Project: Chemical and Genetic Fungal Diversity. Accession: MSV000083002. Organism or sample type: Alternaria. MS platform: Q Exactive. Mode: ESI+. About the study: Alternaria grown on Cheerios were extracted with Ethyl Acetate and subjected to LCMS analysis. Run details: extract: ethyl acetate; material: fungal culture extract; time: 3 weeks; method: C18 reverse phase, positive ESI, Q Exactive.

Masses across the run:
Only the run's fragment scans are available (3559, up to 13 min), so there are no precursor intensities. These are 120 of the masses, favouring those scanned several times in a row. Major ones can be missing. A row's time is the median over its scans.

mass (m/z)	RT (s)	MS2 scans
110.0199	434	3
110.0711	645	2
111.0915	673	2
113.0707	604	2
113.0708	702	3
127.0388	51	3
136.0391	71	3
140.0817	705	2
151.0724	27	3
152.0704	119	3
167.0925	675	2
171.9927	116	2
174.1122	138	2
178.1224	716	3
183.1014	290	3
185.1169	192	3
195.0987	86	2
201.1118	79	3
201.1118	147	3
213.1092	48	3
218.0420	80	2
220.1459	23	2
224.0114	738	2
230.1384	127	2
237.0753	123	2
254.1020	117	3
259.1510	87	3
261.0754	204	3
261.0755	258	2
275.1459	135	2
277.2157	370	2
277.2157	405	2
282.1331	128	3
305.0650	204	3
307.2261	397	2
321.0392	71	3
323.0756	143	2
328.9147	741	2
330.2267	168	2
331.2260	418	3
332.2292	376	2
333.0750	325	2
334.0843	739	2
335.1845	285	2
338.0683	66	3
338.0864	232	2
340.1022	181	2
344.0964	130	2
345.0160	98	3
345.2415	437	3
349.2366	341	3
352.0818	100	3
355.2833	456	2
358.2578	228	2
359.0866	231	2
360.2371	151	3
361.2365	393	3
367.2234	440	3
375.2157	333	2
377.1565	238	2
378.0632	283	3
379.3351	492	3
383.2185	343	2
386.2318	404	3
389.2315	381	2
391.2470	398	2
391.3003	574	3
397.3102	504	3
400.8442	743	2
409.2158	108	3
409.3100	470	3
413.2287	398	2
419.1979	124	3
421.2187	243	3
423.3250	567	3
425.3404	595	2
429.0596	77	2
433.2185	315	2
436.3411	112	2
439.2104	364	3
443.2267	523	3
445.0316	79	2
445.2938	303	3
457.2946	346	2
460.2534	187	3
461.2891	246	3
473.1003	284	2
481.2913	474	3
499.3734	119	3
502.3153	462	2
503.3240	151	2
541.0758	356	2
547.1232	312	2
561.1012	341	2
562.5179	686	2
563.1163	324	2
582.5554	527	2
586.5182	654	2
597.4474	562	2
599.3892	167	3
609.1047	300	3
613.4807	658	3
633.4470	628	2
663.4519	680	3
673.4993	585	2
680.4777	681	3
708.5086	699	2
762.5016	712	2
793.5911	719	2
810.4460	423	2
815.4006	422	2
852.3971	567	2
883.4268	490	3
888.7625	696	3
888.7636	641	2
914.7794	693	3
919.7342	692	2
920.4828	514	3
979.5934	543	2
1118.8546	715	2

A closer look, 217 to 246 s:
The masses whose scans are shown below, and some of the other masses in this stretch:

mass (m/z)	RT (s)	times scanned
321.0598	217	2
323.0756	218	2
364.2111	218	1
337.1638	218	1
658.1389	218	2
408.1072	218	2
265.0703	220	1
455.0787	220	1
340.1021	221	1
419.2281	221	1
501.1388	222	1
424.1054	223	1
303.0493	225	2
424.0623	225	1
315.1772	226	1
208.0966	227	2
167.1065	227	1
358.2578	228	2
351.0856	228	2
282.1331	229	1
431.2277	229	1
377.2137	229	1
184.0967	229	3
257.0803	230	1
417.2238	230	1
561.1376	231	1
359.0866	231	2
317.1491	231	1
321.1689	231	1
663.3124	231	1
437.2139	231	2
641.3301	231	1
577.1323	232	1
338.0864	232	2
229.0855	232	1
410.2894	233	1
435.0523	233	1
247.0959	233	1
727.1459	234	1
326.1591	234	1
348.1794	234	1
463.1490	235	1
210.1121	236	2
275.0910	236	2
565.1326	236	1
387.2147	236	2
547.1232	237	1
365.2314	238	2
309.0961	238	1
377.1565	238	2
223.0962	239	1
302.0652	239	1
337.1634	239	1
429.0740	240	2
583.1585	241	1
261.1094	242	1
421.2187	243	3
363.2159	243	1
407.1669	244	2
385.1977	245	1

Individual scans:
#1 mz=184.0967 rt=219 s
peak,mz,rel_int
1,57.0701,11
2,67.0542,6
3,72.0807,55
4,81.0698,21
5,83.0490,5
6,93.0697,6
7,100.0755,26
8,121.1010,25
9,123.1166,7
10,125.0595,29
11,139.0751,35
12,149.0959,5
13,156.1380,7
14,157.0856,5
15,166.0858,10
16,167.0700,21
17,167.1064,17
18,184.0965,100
Ion C9H14NO3+, likely [M+H]+ of C9H13NO3; structure open. Confidence 0.86.
Assigned peaks: 184.0965 C9H14NO3+ (precursor); 167.0700 C9H11O3+; 166.0858 C9H12NO2+; 157.0856 C8H13O3+; 139.0751 C8H11O2+; 125.0595 C7H9O2+; 100.0755 C5H10NO+; 93.0697 C7H9+; 83.0490 C5H7O+; 81.0698 C6H9+; 72.0807 C4H10N+; 67.0542 C5H7+; 57.0701 C4H9+
Chance of each structure for C9H13NO3 [M+H]+: 3-Aipta, CC(=O)C1=C(O)C(C(C)C)NC1=O, p=0.25; 5-ethyl-3-(1-hydroxyethylidene)piperidine-2,4-dione, CCC1CNC(=O)C(=C(C)O)C1=O, p=0.09; none of these, p=0.66

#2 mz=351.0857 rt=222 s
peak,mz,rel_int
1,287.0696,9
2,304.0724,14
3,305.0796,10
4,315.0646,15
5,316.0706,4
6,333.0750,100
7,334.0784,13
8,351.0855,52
The ion is C20H15O6+. Confidence 1.00.
Assigned peaks: 351.0855 C20H15O6+ (precursor); 333.0750 C20H13O5+; 315.0646 C20H11O4+; 305.0796 C19H13O4+; 304.0724 C19H12O4+•; 287.0696 C19H11O3+

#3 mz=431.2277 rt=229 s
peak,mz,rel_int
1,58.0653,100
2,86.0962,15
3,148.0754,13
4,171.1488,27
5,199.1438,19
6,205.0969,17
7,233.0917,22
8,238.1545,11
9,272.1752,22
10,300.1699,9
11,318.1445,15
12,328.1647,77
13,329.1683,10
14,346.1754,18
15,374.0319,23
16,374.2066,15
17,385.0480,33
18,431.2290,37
Ion C22H31N4O5+, likely [M+H]+ of C22H30N4O5; structure open. Confidence 0.98. Class: Carboxylic acids and derivatives.
Assigned peaks: 431.2290 C22H31N4O5+ (precursor); 374.2066 C20H28N3O4+; 346.1754 C18H24N3O4+; 328.1647 C18H22N3O3+; 318.1445 C16H20N3O4+; 300.1699 C17H22N3O2+; 272.1752 C16H22N3O+; 238.1545 C12H20N3O2+; 233.0917 C12H13N2O3+; 205.0969 C11H13N2O2+; 199.1438 C10H19N2O2+; 171.1488 C9H19N2O+; 148.0754 C9H10NO+; 86.0962 C5H12N+; 58.0653 C3H8N+
Chance of each structure for C22H30N4O5 [M+H]+: CC(C)CC1NC(=O)C(C)N(C)C(=O)CNC(=O)C(=Cc2ccc(O)cc2)N(C)C1=O (in silico), p=0.13; none of these, p=0.87

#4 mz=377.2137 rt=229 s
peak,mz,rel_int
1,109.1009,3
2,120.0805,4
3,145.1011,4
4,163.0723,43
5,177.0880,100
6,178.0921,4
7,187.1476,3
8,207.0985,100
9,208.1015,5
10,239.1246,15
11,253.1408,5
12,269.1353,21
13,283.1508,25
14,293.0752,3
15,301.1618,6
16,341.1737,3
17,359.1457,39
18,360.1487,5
[M+H]+ of C14H28N6O6; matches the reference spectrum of COCN(CO)c1nc(N(COC)COC)nc(N(COC)COC)n1.
Assigned peaks: 301.1618 C11H21N6O4+; 283.1508 C11H19N6O3+; 207.0985 C8H11N6O+; 177.0880 C7H9N6+; 163.0723 C6H7N6+; 109.1009 C8H13+

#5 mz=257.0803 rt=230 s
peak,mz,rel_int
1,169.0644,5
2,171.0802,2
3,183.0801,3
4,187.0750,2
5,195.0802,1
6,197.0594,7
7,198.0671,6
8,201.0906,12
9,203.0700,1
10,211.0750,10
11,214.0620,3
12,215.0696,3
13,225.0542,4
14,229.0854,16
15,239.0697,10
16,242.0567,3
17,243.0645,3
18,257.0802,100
The ion is C15H13O4+. Confidence 1.00.
Assigned peaks: 257.0802 C15H13O4+ (precursor); 243.0645 C14H11O4+; 242.0567 C14H10O4+•; 239.0697 C15H11O3+; 229.0854 C14H13O3+; 225.0542 C14H9O3+; 215.0696 C13H11O3+; 214.0620 C13H10O3+•; 211.0750 C14H11O2+; 203.0700 C12H11O3+; 201.0906 C13H13O2+; 198.0671 C13H10O2+•; 197.0594 C13H9O2+; 195.0802 C14H11O+; 187.0750 C12H11O2+; 183.0801 C13H11O+; 171.0802 C12H11O+; 169.0644 C12H9O+

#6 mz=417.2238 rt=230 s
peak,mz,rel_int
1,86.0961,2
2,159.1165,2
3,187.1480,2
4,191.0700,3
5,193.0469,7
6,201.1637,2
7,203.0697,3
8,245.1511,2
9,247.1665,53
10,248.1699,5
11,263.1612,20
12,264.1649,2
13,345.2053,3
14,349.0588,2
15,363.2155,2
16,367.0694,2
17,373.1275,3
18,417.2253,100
Ion C22H34NaO6+, likely [M+Na]+ of C22H34O6; structure open. Confidence 0.91. Class: Prenol lipids.
Assigned peaks: 417.2253 C22H34NaO6+ (precursor); 345.2053 C21H29O4+; 263.1612 C14H24NaO3+; 247.1665 C14H24NaO2+; 203.0697 C12H11O3+; 201.1637 C15H21+; 193.0469 C8H10NaO4+; 191.0700 C11H11O3+
Chance of each structure for C22H34O6 [M+Na]+: Guignardone W, COC1CC(O)C2=C(CC3C(C(C)=CCC(O)C(C)(C)O)CCC3(C)O2)C1=O, p=0.44; none of these, p=0.56

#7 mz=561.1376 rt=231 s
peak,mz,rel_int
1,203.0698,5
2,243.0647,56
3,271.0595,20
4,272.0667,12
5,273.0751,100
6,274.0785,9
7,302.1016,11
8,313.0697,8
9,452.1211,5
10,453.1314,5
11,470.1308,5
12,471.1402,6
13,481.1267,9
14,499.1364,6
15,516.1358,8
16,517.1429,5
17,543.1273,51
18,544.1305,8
Ion C30H25O11+, likely [M+H]+ of C30H24O11; structure open. Confidence 0.99.
Assigned peaks: 543.1273 C30H23O10+; 499.1364 C29H23O8+; 481.1267 C29H21O7+; 453.1314 C28H21O6+; 313.0697 C17H13O6+; 273.0751 C15H13O5+; 272.0667 C15H12O5+•; 271.0595 C15H11O5+; 243.0647 C14H11O4+; 203.0698 C12H11O3+

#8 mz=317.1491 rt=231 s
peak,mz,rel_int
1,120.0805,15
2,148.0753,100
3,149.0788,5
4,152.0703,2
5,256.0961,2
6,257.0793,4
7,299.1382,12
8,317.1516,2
Ion formula probably C17H21N2O4+. Confidence 0.81.
Assigned peaks: 317.1516 C17H21N2O4+ (precursor); 299.1382 C17H19N2O3+; 148.0753 C9H10NO+; 120.0805 C8H10N+

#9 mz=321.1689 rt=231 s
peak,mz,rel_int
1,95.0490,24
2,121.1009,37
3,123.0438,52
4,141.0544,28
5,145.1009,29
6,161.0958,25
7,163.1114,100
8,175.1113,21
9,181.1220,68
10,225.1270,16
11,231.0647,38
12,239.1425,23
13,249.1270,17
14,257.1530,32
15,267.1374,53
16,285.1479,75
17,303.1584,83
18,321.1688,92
The ion is C18H25O5+. Confidence 1.00.
Assigned peaks: 321.1688 C18H25O5+ (precursor); 303.1584 C18H23O4+; 285.1479 C18H21O3+; 267.1374 C18H19O2+; 257.1530 C17H21O2+; 249.1270 C18H17O+; 239.1425 C17H19O+; 225.1270 C16H17O+; 181.1220 C11H17O2+; 175.1113 C12H15O+; 163.1114 C11H15O+; 161.0958 C11H13O+; 145.1009 C11H13+; 141.0544 C7H9O3+; 123.0438 C7H7O2+; 121.1009 C9H13+; 95.0490 C6H7O+

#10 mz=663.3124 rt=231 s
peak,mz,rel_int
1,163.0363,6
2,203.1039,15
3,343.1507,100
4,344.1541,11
The ion is C36H48NaO10+. Confidence 0.92.
Assigned peaks: 343.1507 C18H24NaO5+; 203.1039 C11H16NaO2+; 163.0363 C7H8NaO3+

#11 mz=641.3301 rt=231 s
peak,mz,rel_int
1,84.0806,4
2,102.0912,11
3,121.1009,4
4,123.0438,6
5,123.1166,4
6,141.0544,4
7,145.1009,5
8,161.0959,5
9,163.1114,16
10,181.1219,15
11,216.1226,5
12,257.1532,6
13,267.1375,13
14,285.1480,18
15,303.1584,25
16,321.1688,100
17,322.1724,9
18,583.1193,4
The ion is C36H49O10+. Confidence 0.93.
Assigned peaks: 321.1688 C18H25O5+; 303.1584 C18H23O4+; 285.1480 C18H21O3+; 267.1375 C18H19O2+; 257.1532 C17H21O2+; 181.1219 C11H17O2+; 163.1114 C11H15O+; 161.0959 C11H13O+; 145.1009 C11H13+; 123.1166 C9H15+; 123.0438 C7H7O2+; 121.1009 C9H13+

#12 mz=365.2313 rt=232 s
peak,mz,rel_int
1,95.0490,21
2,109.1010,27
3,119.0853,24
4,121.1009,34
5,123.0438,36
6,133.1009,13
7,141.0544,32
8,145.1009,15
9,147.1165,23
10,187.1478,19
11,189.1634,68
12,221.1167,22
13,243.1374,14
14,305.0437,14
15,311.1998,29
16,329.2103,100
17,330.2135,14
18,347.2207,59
The ion is C21H33O5+. Confidence 1.00.
Assigned peaks: 347.2207 C21H31O4+; 329.2103 C21H29O3+; 311.1998 C21H27O2+; 221.1167 C13H17O3+; 189.1634 C14H21+; 187.1478 C14H19+; 147.1165 C11H15+; 145.1009 C11H13+; 141.0544 C7H9O3+; 133.1009 C10H13+; 123.0438 C7H7O2+; 121.1009 C9H13+; 119.0853 C9H11+; 109.1010 C8H13+; 95.0490 C6H7O+

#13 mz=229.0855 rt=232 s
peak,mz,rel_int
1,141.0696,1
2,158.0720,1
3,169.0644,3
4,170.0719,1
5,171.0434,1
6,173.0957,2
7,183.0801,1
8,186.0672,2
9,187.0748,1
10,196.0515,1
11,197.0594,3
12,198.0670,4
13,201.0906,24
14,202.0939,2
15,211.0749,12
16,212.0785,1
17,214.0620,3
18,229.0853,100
The ion is C14H13O3+. Confidence 1.00.
Assigned peaks: 229.0853 C14H13O3+ (precursor); 214.0620 C13H10O3+•; 211.0749 C14H11O2+; 201.0906 C13H13O2+; 198.0670 C13H10O2+•; 197.0594 C13H9O2+; 187.0748 C12H11O2+; 183.0801 C13H11O+; 173.0957 C12H13O+; 169.0644 C12H9O+; 141.0696 C11H9+

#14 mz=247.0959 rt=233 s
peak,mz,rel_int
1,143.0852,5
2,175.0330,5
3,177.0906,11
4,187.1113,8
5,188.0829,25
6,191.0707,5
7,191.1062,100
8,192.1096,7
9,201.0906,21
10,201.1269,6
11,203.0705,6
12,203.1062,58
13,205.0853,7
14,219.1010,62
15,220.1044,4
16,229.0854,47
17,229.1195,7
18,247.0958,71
The ion is C14H15O4+. Confidence 1.00.
Assigned peaks: 247.0958 C14H15O4+ (precursor); 229.0854 C14H13O3+; 219.1010 C13H15O3+; 205.0853 C12H13O3+; 203.1062 C13H15O2+; 203.0705 C12H11O3+; 201.0906 C13H13O2+; 191.1062 C12H15O2+; 191.0707 C11H11O3+; 188.0829 C12H12O2+•; 177.0906 C11H13O2+; 143.0852 C11H11+

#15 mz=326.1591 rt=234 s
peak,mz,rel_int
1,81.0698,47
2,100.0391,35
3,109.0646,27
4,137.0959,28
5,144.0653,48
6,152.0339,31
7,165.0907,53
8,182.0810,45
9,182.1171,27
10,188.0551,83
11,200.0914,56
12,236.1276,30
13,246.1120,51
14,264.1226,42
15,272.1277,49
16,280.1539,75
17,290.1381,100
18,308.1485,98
Ion C16H24NO6+, likely [M+H]+ of C16H23NO6; structure open. Confidence 0.98.
Assigned peaks: 308.1485 C16H22NO5+; 290.1381 C16H20NO4+; 280.1539 C15H22NO4+; 272.1277 C16H18NO3+; 264.1226 C14H18NO4+; 246.1120 C14H16NO3+; 236.1276 C13H18NO3+; 200.0914 C9H14NO4+; 188.0551 C7H10NO5+; 182.1171 C10H16NO2+; 182.0810 C9H12NO3+; 165.0907 C10H13O2+; 152.0339 C7H6NO3+; 144.0653 C6H10NO3+; 137.0959 C9H13O+; 109.0646 C7H9O+; 100.0391 C4H6NO2+; 81.0698 C6H9+

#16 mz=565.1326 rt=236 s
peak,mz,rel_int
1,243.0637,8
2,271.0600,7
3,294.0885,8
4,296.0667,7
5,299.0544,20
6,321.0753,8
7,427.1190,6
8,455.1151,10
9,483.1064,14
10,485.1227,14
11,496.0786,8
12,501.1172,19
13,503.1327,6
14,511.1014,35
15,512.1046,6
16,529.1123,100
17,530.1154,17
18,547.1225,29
Ion C29H25O12+, likely [M+H]+ of C29H24O12; structure open. Confidence 0.99.
Assigned peaks: 547.1225 C29H23O11+; 529.1123 C29H21O10+; 511.1014 C29H19O9+; 503.1327 C28H23O9+; 501.1172 C28H21O9+; 485.1227 C28H21O8+; 483.1064 C28H19O8+; 321.0753 C19H13O5+; 299.0544 C16H11O6+; 271.0600 C15H11O5+

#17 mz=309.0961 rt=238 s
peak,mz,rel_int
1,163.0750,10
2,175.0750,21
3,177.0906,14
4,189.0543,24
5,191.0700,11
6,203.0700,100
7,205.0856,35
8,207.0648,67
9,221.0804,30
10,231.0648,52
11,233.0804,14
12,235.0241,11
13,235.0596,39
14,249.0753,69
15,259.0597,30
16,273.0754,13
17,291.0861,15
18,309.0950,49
The ion is C15H17O7+. Confidence 1.00.
Assigned peaks: 309.0950 C15H17O7+ (precursor); 291.0861 C15H15O6+; 273.0754 C15H13O5+; 259.0597 C14H11O5+; 249.0753 C13H13O5+; 235.0596 C12H11O5+; 235.0241 C11H7O6+; 233.0804 C13H13O4+; 231.0648 C13H11O4+; 221.0804 C12H13O4+; 207.0648 C11H11O4+; 205.0856 C12H13O3+; 203.0700 C12H11O3+; 191.0700 C11H11O3+; 189.0543 C11H9O3+; 177.0906 C11H13O2+; 175.0750 C11H11O2+; 163.0750 C10H11O2+

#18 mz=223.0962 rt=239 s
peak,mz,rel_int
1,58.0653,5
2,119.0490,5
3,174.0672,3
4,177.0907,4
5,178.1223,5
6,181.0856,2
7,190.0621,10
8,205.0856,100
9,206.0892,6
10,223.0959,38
Ion C12H15O4+, likely [M+H]+ of C12H14O4; structure open. Confidence 0.95.
Assigned peaks: 223.0959 C12H15O4+ (precursor); 205.0856 C12H13O3+; 190.0621 C11H10O3+•; 177.0907 C11H13O2+; 119.0490 C8H7O+

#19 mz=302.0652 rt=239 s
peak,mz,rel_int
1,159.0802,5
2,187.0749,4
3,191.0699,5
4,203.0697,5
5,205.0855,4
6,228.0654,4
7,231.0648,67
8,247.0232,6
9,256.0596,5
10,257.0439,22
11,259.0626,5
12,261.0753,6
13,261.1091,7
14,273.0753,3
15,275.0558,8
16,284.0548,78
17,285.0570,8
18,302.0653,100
Ion C15H12NO6+, likely [M+H]+ of C15H11NO6; structure open. Confidence 0.94.
Assigned peaks: 302.0653 C15H12NO6+ (precursor); 284.0548 C15H10NO5+; 257.0439 C14H9O5+; 256.0596 C14H10NO4+; 247.0232 C12H7O6+; 231.0648 C13H11O4+; 228.0654 C13H10NO3+; 203.0697 C12H11O3+; 187.0749 C12H11O2+

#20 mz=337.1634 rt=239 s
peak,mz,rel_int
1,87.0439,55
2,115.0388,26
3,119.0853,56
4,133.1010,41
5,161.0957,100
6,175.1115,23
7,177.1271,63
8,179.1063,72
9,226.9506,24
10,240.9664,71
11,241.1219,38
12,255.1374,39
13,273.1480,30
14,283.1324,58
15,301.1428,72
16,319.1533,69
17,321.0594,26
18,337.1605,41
The ion is C18H25O6+. Confidence 0.99.
Assigned peaks: 337.1605 C18H25O6+ (precursor); 319.1533 C18H23O5+; 301.1428 C18H21O4+; 283.1324 C18H19O3+; 273.1480 C17H21O3+; 255.1374 C17H19O2+; 241.1219 C16H17O2+; 179.1063 C11H15O2+; 177.1271 C12H17O+; 175.1115 C12H15O+; 161.0957 C11H13O+; 133.1010 C10H13+; 119.0853 C9H11+; 115.0388 C5H7O3+; 87.0439 C4H7O2+

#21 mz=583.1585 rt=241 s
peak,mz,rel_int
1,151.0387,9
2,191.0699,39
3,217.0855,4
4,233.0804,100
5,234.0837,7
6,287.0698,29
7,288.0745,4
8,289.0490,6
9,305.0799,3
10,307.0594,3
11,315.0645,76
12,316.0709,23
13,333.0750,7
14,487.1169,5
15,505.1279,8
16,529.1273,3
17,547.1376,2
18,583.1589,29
Ion formula probably C33H27O10+. This scan alone may not settle the call. Confidence 0.83.
Assigned peaks: 583.1589 C33H27O10+ (precursor); 505.1279 C31H21O7+; 487.1169 C31H19O6+; 333.0750 C20H13O5+; 315.0645 C20H11O4+; 287.0698 C19H11O3+; 233.0804 C13H13O4+; 191.0699 C11H11O3+; 151.0387 C8H7O3+

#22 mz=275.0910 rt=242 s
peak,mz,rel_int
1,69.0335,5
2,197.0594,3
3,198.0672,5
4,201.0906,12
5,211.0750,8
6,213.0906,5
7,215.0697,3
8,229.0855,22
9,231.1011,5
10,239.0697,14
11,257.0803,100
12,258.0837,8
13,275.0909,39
The ion is C15H15O5+. Confidence 1.00. Class: Benzopyrans.
Assigned peaks: 275.0909 C15H15O5+ (precursor); 257.0803 C15H13O4+; 239.0697 C15H11O3+; 231.1011 C14H15O3+; 229.0855 C14H13O3+; 213.0906 C14H13O2+; 211.0750 C14H11O2+; 201.0906 C13H13O2+; 69.0335 C4H5O+

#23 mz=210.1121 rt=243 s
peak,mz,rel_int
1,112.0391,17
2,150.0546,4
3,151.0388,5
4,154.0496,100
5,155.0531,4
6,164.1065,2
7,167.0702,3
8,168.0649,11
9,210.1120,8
Ion C11H16NO3+, likely [M+H]+ of C11H15NO3; structure open. Confidence 0.88.
Assigned peaks: 210.1120 C11H16NO3+ (precursor); 168.0649 C8H10NO3+; 154.0496 C7H8NO3+; 151.0388 C8H7O3+; 150.0546 C8H8NO2+; 112.0391 C5H6NO2+

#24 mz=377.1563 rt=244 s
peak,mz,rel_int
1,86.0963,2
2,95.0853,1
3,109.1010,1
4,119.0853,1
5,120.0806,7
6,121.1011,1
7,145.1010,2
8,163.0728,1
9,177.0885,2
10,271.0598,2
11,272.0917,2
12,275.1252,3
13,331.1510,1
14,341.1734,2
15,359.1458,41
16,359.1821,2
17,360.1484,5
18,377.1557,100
Neutral losses: H2O to 359.1458. Fragments with one fitting formula: 145.1010 C11H13+, 120.0806 C8H10N+. Possible markers: 120.0806 (phenylalanine immonium).

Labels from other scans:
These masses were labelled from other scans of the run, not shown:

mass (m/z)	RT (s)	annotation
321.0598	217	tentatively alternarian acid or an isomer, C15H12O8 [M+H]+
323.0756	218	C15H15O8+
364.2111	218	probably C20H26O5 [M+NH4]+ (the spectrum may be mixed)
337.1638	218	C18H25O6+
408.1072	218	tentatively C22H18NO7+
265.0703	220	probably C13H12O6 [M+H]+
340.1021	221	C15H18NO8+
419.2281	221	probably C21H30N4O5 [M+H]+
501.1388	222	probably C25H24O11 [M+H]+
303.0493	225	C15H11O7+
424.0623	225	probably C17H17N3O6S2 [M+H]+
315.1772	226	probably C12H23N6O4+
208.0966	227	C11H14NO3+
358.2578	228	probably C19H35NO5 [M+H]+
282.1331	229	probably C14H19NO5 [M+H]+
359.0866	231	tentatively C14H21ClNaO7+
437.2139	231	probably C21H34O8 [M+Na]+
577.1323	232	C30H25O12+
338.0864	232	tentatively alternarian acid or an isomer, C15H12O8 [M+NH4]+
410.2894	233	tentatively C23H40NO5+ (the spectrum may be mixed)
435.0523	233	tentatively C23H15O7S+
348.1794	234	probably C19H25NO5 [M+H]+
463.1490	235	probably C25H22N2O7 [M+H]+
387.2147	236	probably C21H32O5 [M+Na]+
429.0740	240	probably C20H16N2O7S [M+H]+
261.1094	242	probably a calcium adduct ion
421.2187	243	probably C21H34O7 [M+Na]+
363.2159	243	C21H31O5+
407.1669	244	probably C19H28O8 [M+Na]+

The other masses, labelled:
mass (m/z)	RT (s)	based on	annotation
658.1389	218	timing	probably [2M+NH4]+ of the molecule that gives 321.0598 (tentatively alternarian acid or an isomer)
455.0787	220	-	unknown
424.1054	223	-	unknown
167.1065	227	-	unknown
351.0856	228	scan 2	C20H15O6+
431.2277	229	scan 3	probably C22H30N4O5 [M+H]+
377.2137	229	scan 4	putatively COCN(CO)c1nc(N(COC)COC)nc(N(COC)COC)n1, C14H28N6O6 [M+H]+, usually a lab contaminant
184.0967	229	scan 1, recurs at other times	probably C9H13NO3 [M+H]+ (perhaps background, or a peak's tail)
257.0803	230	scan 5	C15H13O4+
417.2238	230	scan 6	probably C22H34O6 [M+Na]+
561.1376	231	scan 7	probably C30H24O11 [M+H]+
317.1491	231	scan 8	tentatively C17H21N2O4+
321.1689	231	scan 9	C18H25O5+
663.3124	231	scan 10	C36H48NaO10+
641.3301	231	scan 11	C36H49O10+
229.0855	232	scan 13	C14H13O3+
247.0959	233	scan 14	C14H15O4+
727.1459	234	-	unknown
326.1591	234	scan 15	probably C16H23NO6 [M+H]+
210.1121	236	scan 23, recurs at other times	probably C11H15NO3 [M+H]+ (perhaps background, or a peak's tail)
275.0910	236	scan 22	C15H15O5+
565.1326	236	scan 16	probably C29H24O12 [M+H]+
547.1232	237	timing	probably [M+H-H2O]+ of the molecule that gives 565.1326 (C29H24O12)
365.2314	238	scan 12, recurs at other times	C21H33O5+ (perhaps background, or a peak's tail)
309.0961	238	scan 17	C15H17O7+
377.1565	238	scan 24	unknown
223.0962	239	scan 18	probably C12H14O4 [M+H]+
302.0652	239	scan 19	probably C15H11NO6 [M+H]+
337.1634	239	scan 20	C18H25O6+
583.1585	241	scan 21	tentatively C33H27O10+
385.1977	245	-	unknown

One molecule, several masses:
- At 217 s, 2 masses probably come from one molecule, tentatively alternarian acid or an isomer (C15H12O8): 321.0598 [M+H]+ and 658.1389 [2M+NH4]+.
- At 236 s, 2 masses probably come from one molecule, C29H24O12: 565.1326 [M+H]+ and 547.1232 [M+H-H2O]+.